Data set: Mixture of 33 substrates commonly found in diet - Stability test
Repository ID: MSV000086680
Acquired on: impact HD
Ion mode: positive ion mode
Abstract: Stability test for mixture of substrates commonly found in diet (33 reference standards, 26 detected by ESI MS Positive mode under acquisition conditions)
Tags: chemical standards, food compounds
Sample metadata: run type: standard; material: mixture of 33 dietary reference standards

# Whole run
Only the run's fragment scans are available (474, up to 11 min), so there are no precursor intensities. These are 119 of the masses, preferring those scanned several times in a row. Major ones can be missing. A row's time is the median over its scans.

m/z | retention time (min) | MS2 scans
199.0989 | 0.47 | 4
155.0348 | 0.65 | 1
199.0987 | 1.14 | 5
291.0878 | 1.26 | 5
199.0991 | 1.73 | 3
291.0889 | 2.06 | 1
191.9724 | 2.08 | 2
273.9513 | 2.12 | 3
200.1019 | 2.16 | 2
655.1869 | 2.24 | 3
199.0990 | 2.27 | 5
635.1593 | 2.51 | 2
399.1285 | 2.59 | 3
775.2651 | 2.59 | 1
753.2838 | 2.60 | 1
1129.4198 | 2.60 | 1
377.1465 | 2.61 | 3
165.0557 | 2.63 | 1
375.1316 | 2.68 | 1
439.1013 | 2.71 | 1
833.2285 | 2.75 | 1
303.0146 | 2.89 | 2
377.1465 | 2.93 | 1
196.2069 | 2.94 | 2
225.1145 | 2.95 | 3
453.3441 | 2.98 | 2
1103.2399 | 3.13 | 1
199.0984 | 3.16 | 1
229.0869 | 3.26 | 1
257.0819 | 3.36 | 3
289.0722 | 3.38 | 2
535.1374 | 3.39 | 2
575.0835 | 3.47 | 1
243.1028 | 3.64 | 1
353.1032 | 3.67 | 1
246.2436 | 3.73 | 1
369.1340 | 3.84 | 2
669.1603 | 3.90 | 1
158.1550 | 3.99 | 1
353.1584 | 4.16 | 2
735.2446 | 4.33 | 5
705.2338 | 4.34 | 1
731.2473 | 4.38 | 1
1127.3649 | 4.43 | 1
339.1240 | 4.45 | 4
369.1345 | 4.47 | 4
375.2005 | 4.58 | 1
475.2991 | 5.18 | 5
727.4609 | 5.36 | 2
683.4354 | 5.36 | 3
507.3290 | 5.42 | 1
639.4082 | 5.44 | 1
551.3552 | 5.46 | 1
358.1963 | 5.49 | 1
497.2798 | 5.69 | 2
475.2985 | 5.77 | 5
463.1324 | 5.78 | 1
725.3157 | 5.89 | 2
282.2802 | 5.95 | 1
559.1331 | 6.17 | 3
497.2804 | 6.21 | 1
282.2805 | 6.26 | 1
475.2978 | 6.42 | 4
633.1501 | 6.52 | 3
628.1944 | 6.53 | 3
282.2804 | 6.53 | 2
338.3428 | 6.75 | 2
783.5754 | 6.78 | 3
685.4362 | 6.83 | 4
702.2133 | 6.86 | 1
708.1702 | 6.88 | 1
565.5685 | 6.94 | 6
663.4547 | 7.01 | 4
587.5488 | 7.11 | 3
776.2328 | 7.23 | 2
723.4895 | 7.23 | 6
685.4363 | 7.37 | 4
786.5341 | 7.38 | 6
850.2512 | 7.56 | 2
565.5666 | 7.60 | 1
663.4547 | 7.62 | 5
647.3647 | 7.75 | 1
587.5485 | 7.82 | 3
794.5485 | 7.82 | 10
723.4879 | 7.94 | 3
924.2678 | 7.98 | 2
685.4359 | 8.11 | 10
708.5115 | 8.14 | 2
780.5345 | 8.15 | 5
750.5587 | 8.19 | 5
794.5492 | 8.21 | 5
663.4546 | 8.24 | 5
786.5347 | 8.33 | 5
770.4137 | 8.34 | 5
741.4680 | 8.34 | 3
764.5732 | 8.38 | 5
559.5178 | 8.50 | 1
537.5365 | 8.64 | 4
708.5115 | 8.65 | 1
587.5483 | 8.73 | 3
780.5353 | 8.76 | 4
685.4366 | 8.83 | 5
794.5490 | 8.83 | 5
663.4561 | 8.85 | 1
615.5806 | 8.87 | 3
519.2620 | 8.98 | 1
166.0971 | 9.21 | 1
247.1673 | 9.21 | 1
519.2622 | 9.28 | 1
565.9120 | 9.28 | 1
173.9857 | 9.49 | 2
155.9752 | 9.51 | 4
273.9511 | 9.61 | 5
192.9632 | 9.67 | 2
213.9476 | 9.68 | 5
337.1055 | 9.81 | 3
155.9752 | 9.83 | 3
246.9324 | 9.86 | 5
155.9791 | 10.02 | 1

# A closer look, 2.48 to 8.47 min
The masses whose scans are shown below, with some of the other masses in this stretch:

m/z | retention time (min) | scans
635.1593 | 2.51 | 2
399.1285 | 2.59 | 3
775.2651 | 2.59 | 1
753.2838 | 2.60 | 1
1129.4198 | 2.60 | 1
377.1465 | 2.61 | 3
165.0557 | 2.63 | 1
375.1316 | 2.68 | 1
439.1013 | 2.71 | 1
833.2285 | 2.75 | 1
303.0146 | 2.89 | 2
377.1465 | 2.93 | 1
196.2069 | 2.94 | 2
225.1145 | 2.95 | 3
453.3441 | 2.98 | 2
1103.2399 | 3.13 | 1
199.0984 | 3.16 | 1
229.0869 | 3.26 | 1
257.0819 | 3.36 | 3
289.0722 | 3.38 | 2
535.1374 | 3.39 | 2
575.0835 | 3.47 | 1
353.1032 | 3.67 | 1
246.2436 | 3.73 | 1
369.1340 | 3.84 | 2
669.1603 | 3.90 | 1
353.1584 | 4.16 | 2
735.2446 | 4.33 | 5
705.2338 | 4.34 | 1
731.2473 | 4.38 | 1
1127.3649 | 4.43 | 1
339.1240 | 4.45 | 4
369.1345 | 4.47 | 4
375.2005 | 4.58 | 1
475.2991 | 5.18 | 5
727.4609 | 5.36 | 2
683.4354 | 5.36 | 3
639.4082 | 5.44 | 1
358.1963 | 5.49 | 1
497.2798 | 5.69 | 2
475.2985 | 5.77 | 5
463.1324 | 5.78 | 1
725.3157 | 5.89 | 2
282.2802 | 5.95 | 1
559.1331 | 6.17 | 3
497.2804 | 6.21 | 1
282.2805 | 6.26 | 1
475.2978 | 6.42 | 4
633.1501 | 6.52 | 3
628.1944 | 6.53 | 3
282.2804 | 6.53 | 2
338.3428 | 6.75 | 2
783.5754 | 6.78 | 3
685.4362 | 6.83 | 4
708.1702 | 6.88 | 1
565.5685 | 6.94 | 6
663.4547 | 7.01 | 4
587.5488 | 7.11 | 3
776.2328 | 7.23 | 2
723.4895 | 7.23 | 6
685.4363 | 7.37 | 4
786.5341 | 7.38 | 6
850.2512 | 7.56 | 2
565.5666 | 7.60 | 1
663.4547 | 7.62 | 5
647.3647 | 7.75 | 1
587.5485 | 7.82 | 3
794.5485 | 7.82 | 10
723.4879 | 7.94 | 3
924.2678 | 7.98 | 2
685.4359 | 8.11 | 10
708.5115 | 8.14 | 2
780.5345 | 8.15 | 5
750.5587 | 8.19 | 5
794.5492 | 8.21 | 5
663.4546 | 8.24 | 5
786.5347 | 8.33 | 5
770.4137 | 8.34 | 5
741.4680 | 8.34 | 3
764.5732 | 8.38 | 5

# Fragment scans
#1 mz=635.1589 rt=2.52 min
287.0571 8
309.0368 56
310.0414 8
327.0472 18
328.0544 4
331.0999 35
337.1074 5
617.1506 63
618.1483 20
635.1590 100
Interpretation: C27H32NaO16+; most likely C27H32O16 as [M+Na]+. No structure assigned. Estimated probability 0.87.
Annotated peaks: 635.1590 C27H32NaO16+ precursor | 617.1506 C27H30NaO15+ (loss of H2O) | 287.0571 C15H11O6+

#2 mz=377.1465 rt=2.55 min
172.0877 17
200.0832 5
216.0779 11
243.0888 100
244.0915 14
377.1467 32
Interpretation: Putatively Riboflavin (C17H20N4O6, [M+H]+): Cc1cc2nc3c(=O)[nH]c(=O)nc-3n(CC(O)C(O)C(O)CO)c2cc1C. Belongs to Organoheterocyclic compounds > Pteridines and derivatives.
Annotated peaks: 377.1467 C17H21N4O6+ precursor | 200.0832 C11H10N3O+ | 172.0877 C10H10N3+

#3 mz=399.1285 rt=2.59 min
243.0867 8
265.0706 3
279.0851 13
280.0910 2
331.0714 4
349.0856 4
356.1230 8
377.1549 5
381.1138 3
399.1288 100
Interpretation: Elutes with scan 2, and the two masses fit one molecule, C17H20N4O6, as [M+H]+ there and [M+Na]+ here. Tentatively Riboflavin, Cc1cc2nc3c(=O)[nH]c(=O)nc-3n(CC(O)C(O)C(O)CO)c2cc1C (C17H20N4O6, [M+Na]+). Estimated probability 0.61. Class: Pteridines and derivatives.
Ranked candidates for C17H20N4O6 [M+Na]+: Riboflavin, Cc1cc2nc3c(=O)[nH]c(=O)nc-3n(CC(O)C(O)C(O)CO)c2cc1C 61% | Cc1cc2nc(-c3nnco3)c(=O)n(CC(O)C(O)C(O)CO)c2cc1C 13% | Cc1cc(CC(O)C(O)C(O)CO)c2nc3[nH]c(=O)[nH]c(=O)c3nc2c1C 9% | Cc1cc2nc3c(=O)[nH]c(=O)[nH]c3nc2cc1CCC(O)C(O)C(O)CO 4% | other 13%
Annotated peaks: 399.1288 C17H20N4NaO6+ precursor | 356.1230 C16H19N3NaO5+ (loss of HNCO)

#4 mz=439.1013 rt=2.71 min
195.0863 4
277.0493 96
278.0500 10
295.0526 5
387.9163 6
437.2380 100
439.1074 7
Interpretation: Composition C21H20NaO9+; not identified further.

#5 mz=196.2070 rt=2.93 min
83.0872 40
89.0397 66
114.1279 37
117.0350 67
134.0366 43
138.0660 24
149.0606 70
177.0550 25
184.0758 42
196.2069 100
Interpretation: Fragments with one fitting formula: 114.1279 C7H16N+. No confident formula. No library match.

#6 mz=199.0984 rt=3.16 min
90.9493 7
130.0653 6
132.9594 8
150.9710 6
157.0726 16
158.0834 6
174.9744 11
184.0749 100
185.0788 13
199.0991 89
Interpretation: Fragments with one fitting formula: 130.0653 C9H8N+. Candidate ion formulas, none certain: C11H11N4+ 0.82. If right, neutral C11H10N4, [M+H]+. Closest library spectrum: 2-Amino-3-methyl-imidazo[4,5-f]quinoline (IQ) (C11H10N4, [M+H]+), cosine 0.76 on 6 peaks; too weak to name it.

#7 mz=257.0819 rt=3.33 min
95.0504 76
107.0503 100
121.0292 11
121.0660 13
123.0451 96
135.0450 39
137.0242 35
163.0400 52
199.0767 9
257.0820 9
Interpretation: Putatively Dihydrodaidzein (C15H12O4, [M+H]+): c1(C2COc3cc(O)ccc3C2=O)ccc(O)cc1. (Isoflavonoids).
Annotated peaks: 257.0820 C15H13O4+ precursor | 199.0767 C13H11O2+ (loss of C2H2O2) | 163.0400 C9H7O3+ (loss of C6H6O) | 137.0242 C7H5O3+ | 135.0450 C8H7O2+ | 123.0451 C7H7O2+ | 121.0660 C8H9O+ | 121.0292 C7H5O2+ | 107.0503 C7H7O+ | 95.0504 C6H7O+

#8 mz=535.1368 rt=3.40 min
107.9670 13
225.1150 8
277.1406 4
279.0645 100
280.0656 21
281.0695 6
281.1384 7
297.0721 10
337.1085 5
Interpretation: Elutes with scan 7, and together they fit one molecule, C15H12O4, as [M+H]+ there and [2M+Na]+ here. Likely Dihydrodaidzein, O=C1c2ccc(O)cc2OCC1c1ccc(O)cc1 (C15H12O4, [2M+Na]+). Estimated probability 0.77. Class: Isoflavonoids. This ion alone may not settle the call.
Annotated peaks: 279.0645 C15H12NaO4+

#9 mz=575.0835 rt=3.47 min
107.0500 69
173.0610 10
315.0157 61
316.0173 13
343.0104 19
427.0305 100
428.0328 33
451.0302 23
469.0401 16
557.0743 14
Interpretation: Precursor loses H2O to 557.0743. Candidate ion formulas, none certain: C27H20NaO13+ 0.23. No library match.

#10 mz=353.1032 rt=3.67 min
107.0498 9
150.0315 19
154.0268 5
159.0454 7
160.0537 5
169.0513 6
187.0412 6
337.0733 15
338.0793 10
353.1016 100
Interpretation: Ion formula probably C20H17O6+. Estimated probability 0.56.
Annotated peaks: 353.1016 C20H17O6+ precursor | 338.0793 C19H14O6+• | 337.0733 C19H13O6+ (loss of CH4) | 187.0412 C11H7O3+ | 169.0513 C8H9O4+ | 160.0537 C10H8O2+• | 159.0454 C10H7O2+ | 154.0268 C7H6O4+• | 150.0315 C8H6O3+• | 107.0498 C7H7O+

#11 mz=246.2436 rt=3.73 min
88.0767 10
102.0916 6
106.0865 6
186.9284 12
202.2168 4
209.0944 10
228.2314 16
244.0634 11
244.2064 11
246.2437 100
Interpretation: Composition C14H32NO2+; not identified further.

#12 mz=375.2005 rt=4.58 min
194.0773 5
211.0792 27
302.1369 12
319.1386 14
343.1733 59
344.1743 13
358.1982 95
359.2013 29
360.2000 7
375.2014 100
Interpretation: Ion formula probably C22H31O3S+. Estimated probability 0.67.
Ranked candidates for C22H30O3S [M+H]+: Cc1cc(S(=O)c2cc(C)c(O)c(C(C)(C)C)c2)cc(C(C)(C)C)c1O 24% | Cc1cc(O)c(C(C)(C)C)cc1S(=O)c1cc(C(C)(C)C)c(O)cc1C 23% | Cc1cc(O)cc(C(C)(C)C)c1S(=O)c1c(C)cc(O)cc1C(C)(C)C 4% | other 49%
Annotated peaks: 375.2014 C22H31O3S+ precursor | 358.1982 C22H30O2S+• | 343.1733 C21H27O2S+ (loss of CH4O) | 319.1386 C18H23O3S+ (loss of C4H8) | 302.1369 C18H22O2S+• | 211.0792 C11H15O2S+

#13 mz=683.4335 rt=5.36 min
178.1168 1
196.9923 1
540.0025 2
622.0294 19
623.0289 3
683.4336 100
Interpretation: Ion formula probably C35H64NaO11+. This ion alone may not settle the call.

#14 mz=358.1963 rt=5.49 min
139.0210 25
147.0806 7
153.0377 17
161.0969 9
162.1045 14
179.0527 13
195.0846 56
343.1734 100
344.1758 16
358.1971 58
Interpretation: Ion formula probably C20H28N3OS+. Estimated probability 0.73.
Annotated peaks: 358.1971 C20H28N3OS+ precursor | 343.1734 C19H25N3OS+• | 195.0846 C11H15OS+ | 179.0527 C10H11OS+ | 161.0969 C11H13O+ | 153.0377 C8H9OS+ | 147.0806 C10H11O+

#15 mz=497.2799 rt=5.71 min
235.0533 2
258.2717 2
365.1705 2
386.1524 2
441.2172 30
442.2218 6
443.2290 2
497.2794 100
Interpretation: C28H43NaO4P+; most likely C28H43O4P as [M+Na]+. No structure assigned. Estimated probability 0.84. Class: Organic phosphoric acids and derivatives. This ion alone may not settle the call.
Annotated peaks: 497.2794 C28H43NaO4P+ precursor | 441.2172 C24H35NaO4P+ (loss of C4H8)

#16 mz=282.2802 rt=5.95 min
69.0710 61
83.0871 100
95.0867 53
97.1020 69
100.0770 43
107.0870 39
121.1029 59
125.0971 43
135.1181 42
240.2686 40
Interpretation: C18H36NO+; most likely C18H35NO as [M+H]+. No structure assigned. Estimated probability 0.71. Class: Fatty Acyls.
Annotated peaks: 240.2686 C16H34N+ (loss of C2H2O) | 135.1181 C10H15+ | 125.0971 C8H13O+ | 121.1029 C9H13+ | 107.0870 C8H11+ | 100.0770 C5H10NO+ | 97.1020 C7H13+ | 95.0867 C7H11+ | 83.0871 C6H11+ | 69.0710 C5H9+

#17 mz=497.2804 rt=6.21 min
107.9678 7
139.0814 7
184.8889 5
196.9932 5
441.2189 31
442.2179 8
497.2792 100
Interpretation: Ion formula probably C28H43NaO4P+. This ion alone may not settle the call.

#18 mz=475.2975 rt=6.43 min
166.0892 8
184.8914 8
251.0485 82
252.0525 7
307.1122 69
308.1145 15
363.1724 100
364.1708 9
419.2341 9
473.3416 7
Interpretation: C28H44O4P+; most likely C28H43O4P as [M+H]+. No structure assigned. Estimated probability 0.90. Class: Organic phosphoric acids and derivatives.
Annotated peaks: 363.1724 C20H28O4P+ | 307.1122 C16H20O4P+ | 251.0485 C12H12O4P+

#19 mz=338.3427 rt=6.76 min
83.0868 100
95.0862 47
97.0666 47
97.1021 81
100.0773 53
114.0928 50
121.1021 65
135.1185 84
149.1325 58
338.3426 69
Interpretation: C22H44NO+; most likely C22H43NO as [M+H]+. No structure assigned. Estimated probability 0.96. Class: Fatty Acyls.
Annotated peaks: 338.3426 C22H44NO+ precursor | 149.1325 C11H17+ | 135.1185 C10H15+ | 121.1021 C9H13+ | 114.0928 C6H12NO+ | 100.0773 C5H10NO+ | 97.1021 C7H13+ | 95.0862 C7H11+ | 83.0868 C6H11+

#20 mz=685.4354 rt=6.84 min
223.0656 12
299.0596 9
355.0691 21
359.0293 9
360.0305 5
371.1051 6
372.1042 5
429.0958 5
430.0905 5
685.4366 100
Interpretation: Reads as siloxane background ion. Estimated probability 0.95.

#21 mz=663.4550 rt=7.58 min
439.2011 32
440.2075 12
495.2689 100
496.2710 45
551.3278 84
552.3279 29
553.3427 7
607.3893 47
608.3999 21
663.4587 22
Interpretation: Ion formula probably C42H64O4P+. The call may need more than this one scan.

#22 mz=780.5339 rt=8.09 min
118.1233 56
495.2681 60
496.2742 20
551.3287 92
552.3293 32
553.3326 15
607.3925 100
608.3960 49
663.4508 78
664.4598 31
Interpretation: Fragments with one fitting formula: 118.1233 C6H16NO+. No confident formula. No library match.

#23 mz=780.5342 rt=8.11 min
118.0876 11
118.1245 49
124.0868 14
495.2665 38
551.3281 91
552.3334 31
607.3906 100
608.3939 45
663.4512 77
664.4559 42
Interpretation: Fragments with one fitting formula: 118.0876 C5H12NO2+. No confident formula. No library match.

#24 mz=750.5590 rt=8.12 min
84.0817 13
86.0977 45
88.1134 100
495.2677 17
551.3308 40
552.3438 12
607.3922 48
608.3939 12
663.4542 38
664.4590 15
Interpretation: Fragments with one fitting formula: 88.1134 C5H14N+, 86.0977 C5H12N+, 84.0817 C5H10N+. Commonly read as 86.0977 (leucine or isoleucine immonium), though other structures fit. No confident formula. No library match.

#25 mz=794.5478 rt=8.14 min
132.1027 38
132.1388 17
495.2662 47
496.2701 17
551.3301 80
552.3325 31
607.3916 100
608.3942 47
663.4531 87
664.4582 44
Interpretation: Fragments with one fitting formula: 132.1388 C7H18NO+. No confident formula. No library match.

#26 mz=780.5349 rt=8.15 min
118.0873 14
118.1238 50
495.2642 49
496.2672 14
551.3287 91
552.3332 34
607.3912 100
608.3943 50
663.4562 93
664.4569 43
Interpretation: Fragments with one fitting formula: 118.1238 C6H16NO+, 118.0873 C5H12NO2+. No confident formula. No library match.

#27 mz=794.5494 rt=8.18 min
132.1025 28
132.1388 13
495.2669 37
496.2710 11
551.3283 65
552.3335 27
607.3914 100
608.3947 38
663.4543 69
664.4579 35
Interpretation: Fragments with one fitting formula: 132.1388 C7H18NO+. No confident formula. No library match.

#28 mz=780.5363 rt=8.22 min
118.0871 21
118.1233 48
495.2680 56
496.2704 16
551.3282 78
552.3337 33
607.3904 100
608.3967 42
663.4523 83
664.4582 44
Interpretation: Fragments with one fitting formula: 118.1233 C6H16NO+, 118.0871 C5H12NO2+. No confident formula. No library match.

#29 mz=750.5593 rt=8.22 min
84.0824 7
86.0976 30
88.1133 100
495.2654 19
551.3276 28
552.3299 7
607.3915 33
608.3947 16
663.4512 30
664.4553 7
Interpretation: Fragments with one fitting formula: 88.1133 C5H14N+, 86.0976 C5H12N+, 84.0824 C5H10N+. Commonly read as 86.0976 (leucine or isoleucine immonium), though other structures fit. No confident formula. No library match.

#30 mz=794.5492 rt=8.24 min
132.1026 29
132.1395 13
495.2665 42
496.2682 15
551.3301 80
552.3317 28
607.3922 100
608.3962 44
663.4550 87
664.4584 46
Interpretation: Fragments with one fitting formula: 132.1395 C7H18NO+. No confident formula. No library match.

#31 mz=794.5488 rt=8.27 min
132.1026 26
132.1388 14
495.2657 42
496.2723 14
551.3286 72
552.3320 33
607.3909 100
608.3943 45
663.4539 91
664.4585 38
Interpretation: Fragments with one fitting formula: 132.1388 C7H18NO+. No confident formula. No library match.

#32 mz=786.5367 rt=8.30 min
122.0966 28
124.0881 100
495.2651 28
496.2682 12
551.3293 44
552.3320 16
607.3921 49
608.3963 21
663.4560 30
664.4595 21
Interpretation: Fragments with one fitting formula: 122.0966 C8H12N+. No confident formula. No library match.

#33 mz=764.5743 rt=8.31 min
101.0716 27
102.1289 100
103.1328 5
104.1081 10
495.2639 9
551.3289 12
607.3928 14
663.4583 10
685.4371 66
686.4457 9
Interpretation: Fragments with one fitting formula: 104.1081 C5H14NO+, 102.1289 C6H16N+, 101.0716 C4H9N2O+. No confident formula. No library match.

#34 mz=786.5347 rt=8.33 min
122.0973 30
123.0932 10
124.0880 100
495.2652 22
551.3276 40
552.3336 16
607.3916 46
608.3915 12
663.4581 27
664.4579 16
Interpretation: Fragments with one fitting formula: 123.0932 C7H11N2+, 122.0973 C8H12N+. No confident formula. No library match.

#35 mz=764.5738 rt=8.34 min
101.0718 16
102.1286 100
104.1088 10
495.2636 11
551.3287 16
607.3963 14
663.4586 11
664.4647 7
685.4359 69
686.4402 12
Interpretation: Fragments with one fitting formula: 102.1286 C6H16N+, 101.0718 C4H9N2O+. No confident formula. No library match.

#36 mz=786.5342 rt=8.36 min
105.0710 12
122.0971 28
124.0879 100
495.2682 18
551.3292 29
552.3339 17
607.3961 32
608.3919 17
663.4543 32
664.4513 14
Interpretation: Fragments with one fitting formula: 122.0971 C8H12N+, 105.0710 C8H9+. No confident formula. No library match.

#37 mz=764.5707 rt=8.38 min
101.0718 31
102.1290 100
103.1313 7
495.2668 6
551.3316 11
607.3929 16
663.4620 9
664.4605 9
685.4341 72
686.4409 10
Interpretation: Fragments with one fitting formula: 102.1290 C6H16N+, 101.0718 C4H9N2O+. No confident formula. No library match.

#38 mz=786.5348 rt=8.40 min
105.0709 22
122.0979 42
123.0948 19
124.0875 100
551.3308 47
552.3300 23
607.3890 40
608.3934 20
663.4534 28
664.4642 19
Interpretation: Fragments with one fitting formula: 122.0979 C8H12N+, 105.0709 C8H9+. No confident formula. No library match.

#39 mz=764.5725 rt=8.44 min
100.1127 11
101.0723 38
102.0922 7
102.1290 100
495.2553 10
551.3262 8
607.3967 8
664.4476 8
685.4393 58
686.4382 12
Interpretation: Fragments with one fitting formula: 102.1290 C6H16N+, 101.0723 C4H9N2O+, 100.1127 C6H14N+. No confident formula. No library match.

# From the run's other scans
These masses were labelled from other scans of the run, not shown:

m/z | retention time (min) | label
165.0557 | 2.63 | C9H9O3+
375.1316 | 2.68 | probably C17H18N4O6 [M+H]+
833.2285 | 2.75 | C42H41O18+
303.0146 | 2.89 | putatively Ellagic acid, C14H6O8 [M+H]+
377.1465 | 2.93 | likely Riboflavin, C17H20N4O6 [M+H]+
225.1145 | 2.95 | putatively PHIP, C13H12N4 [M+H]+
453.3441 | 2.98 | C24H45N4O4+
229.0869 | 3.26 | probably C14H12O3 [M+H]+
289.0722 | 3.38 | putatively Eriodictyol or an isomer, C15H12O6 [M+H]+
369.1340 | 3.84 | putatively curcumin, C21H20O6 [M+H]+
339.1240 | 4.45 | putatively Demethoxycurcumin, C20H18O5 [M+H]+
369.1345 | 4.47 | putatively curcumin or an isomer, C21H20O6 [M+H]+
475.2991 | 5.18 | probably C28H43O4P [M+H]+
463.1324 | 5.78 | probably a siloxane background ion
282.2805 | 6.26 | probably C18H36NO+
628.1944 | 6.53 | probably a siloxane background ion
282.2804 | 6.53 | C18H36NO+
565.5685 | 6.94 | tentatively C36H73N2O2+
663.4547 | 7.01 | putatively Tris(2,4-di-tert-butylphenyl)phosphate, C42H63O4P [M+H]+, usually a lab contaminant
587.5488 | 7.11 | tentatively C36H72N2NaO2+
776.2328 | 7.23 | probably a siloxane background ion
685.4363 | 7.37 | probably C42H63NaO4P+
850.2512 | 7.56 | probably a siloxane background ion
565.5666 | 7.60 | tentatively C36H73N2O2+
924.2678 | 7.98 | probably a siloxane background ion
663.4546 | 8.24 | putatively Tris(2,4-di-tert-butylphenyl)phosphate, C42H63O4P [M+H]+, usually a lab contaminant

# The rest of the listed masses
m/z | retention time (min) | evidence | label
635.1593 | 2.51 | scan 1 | probably C27H32O16 [M+Na]+
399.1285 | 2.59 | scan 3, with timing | probably [M+Na]+ of the molecule that gives 377.1465 (putatively Riboflavin)
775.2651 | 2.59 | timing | probably [2M+Na]+ of the molecule that gives 377.1465 (putatively Riboflavin)
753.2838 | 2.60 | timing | probably [2M+H]+ of the molecule that gives 377.1465 (putatively Riboflavin)
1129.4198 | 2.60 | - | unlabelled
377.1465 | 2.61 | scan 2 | putatively Riboflavin, C17H20N4O6 [M+H]+
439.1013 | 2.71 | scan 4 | probably C21H20NaO9+
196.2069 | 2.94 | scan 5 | unlabelled
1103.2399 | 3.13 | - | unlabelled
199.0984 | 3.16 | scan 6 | unlabelled
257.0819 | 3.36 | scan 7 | putatively Dihydrodaidzein, C15H12O4 [M+H]+
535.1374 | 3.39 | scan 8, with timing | probably [2M+Na]+ of the molecule that gives 257.0819 (putatively Dihydrodaidzein)
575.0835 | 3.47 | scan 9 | unlabelled
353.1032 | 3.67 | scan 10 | tentatively C20H17O6+
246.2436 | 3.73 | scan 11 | probably C14H32NO2+
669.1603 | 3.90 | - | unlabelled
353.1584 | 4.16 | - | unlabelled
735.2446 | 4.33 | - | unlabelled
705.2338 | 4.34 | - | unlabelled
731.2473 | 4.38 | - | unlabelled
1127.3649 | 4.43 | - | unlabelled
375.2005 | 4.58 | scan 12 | tentatively C22H31O3S+
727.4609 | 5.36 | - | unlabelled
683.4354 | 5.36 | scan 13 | tentatively C35H64NaO11+
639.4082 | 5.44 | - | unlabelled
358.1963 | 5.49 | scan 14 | tentatively C20H28N3OS+
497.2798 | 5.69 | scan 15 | probably C28H43O4P [M+Na]+
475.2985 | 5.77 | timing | probably [M+H]+ of the molecule that gives 497.2798 (C28H43O4P)
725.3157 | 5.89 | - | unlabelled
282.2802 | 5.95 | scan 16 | probably C18H35NO [M+H]+
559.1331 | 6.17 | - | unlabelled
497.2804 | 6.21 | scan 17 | tentatively C28H43NaO4P+
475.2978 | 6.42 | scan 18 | probably C28H43O4P [M+H]+
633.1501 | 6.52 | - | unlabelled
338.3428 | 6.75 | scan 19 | probably C22H43NO [M+H]+
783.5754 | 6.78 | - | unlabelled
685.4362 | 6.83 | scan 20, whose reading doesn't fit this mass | unlabelled
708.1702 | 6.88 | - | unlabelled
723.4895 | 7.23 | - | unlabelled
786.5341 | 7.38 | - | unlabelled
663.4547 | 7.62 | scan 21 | tentatively C42H64O4P+
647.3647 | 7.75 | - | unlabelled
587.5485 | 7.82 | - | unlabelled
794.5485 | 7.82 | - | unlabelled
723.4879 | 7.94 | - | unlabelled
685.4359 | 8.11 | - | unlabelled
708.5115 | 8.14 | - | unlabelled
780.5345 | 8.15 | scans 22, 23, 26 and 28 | unlabelled
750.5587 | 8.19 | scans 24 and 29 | unlabelled
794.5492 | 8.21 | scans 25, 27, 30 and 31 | unlabelled
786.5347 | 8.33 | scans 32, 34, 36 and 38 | unlabelled
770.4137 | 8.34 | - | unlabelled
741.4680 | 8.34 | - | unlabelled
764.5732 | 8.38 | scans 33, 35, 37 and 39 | unlabelled

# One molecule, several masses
- At 2.61 min, 4 masses probably come from one molecule, putatively Riboflavin (C17H20N4O6): 377.1465 [M+H]+, 399.1285 [M+Na]+, 753.2838 [2M+H]+ and 775.2651 [2M+Na]+.
- At 3.36 min, 2 masses probably come from one molecule, putatively Dihydrodaidzein (C15H12O4): 257.0819 [M+H]+ and 535.1374 [2M+Na]+.
- At 5.69 min, 2 masses probably come from one molecule, C28H43O4P: 497.2798 [M+Na]+ and 475.2985 [M+H]+.